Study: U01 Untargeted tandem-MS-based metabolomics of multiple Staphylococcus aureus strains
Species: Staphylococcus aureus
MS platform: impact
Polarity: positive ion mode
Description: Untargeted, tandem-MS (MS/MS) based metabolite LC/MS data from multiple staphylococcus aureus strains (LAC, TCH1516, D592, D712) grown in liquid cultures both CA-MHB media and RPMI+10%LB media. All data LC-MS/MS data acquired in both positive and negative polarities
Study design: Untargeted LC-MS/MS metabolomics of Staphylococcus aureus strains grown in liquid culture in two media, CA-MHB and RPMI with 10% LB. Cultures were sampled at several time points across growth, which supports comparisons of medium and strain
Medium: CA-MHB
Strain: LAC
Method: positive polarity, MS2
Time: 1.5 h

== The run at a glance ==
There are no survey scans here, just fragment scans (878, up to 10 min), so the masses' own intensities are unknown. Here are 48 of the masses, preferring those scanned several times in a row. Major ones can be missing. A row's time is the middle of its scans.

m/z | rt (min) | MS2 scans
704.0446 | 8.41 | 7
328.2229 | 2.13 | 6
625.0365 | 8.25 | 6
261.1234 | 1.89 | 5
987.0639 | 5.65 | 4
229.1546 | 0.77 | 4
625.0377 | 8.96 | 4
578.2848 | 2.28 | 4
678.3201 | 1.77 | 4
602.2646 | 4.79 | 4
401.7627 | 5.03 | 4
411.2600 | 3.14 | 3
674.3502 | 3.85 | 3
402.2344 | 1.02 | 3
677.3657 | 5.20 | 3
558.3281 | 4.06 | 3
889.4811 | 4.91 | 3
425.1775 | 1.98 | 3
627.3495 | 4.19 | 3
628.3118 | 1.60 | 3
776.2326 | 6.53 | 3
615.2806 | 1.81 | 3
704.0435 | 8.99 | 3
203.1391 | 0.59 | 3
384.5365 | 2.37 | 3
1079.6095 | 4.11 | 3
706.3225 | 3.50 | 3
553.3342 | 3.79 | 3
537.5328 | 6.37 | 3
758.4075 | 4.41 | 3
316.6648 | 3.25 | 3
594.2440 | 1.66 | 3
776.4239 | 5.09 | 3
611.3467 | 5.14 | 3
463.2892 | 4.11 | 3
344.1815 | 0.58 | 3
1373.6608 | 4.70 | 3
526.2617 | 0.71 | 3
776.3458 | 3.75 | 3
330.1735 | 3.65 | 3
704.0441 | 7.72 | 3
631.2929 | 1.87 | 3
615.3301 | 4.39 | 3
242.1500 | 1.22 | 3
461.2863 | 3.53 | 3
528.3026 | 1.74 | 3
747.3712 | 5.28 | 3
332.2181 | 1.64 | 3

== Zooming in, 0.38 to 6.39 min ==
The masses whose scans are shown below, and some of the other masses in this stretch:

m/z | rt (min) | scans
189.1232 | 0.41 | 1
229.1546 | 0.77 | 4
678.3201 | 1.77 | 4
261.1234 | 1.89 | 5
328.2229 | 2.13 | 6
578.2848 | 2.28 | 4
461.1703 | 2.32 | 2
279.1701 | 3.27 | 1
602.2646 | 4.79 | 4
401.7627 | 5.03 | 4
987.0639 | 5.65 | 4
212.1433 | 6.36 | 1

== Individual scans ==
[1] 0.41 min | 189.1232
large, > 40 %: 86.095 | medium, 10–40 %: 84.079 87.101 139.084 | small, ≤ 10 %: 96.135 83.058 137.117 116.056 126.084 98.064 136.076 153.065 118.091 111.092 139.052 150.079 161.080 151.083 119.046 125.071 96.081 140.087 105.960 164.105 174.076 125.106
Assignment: Ion C8H17N2O3+, likely [M+H]+ of C8H16N2O3; structure open. (p = 0.97). Likely class: Carboxylic acids and derivatives.
Peak formulas, by exact mass: 86.095 = C5H12N+; 84.079 = C5H10N+

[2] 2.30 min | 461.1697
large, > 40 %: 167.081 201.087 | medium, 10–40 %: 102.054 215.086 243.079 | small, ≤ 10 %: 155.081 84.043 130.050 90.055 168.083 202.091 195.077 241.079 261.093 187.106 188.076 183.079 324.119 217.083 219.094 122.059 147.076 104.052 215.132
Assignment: Ion C18H29N4O8S+, likely [M+H]+ of C18H28N4O8S; structure open. (p = 0.94). Likely class: Polypeptides.
Peak formulas, by exact mass: 201.087 = C8H13N2O4+; 195.077 = C9H11N2O3+; 167.081 = C8H11N2O2+; 155.081 = C7H11N2O2+; 130.050 = C5H8NO3+; 102.054 = C4H8NO2+; 90.055 = C3H8NO2+
Structure candidates, most likely first: CSCCC(NC(=O)C1CCC(=O)N1)C(=O)NC(CCC(=O)O)C(=O)NC(C)C(=O)O as [M+H]+ (in silico) (0.17); CSCCC(NC(=O)C(N)CCC(=O)O)C(=O)NC(CCC(=O)O)C(=O)NC(C)C(=O)O as [M+H-H2O]+ (in silico) (0.03); not listed (0.80)

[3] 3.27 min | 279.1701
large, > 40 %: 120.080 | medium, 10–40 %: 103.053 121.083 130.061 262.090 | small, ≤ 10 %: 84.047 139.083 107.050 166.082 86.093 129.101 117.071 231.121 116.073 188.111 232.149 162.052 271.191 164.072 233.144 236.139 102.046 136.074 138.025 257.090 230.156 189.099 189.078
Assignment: Ion C15H23N2O3+, likely [M+H]+ of C15H22N2O3; structure open. (p = 0.98). Likely class: Carboxylic acids and derivatives.
Peak formulas, by exact mass: 129.101 = C6H13N2O+; 120.080 = C8H10N+; 103.053 = C8H7+

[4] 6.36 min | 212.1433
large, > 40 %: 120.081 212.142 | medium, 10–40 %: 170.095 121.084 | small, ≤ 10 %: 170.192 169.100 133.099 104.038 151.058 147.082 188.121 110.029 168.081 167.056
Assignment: Ion C15H18N+, likely [M+H]+ of C15H17N; structure open. (p = 0.92).
Peak formulas, by exact mass: 212.142 = precursor; 170.095 = C12H12N+; 169.100 = C13H13+; 168.081 = C12H10N+; 133.099 = C10H13+; 120.081 = C8H10N+
Structure candidates for C15H17N [M+H]+, most likely first: N-phenyl-4-propan-2-ylaniline, CC(C)c1ccc(Nc2ccccc2)cc1 (0.12); N-phenyl-2-propan-2-ylaniline, CC(C)c1ccccc1Nc1ccccc1 (0.03); not listed (0.85)

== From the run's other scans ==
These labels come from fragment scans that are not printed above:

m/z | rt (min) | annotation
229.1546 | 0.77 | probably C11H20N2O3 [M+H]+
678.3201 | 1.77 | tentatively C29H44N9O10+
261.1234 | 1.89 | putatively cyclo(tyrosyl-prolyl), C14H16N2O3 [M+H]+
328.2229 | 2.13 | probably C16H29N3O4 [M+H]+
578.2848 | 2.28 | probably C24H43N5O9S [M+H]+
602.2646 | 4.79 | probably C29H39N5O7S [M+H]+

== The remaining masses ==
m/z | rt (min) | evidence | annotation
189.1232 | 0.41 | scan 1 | probably C8H16N2O3 [M+H]+
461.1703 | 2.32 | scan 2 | probably C18H28N4O8S [M+H]+
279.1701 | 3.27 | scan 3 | probably C15H22N2O3 [M+H]+
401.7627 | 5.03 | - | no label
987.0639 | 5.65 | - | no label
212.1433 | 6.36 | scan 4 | probably C15H17N [M+H]+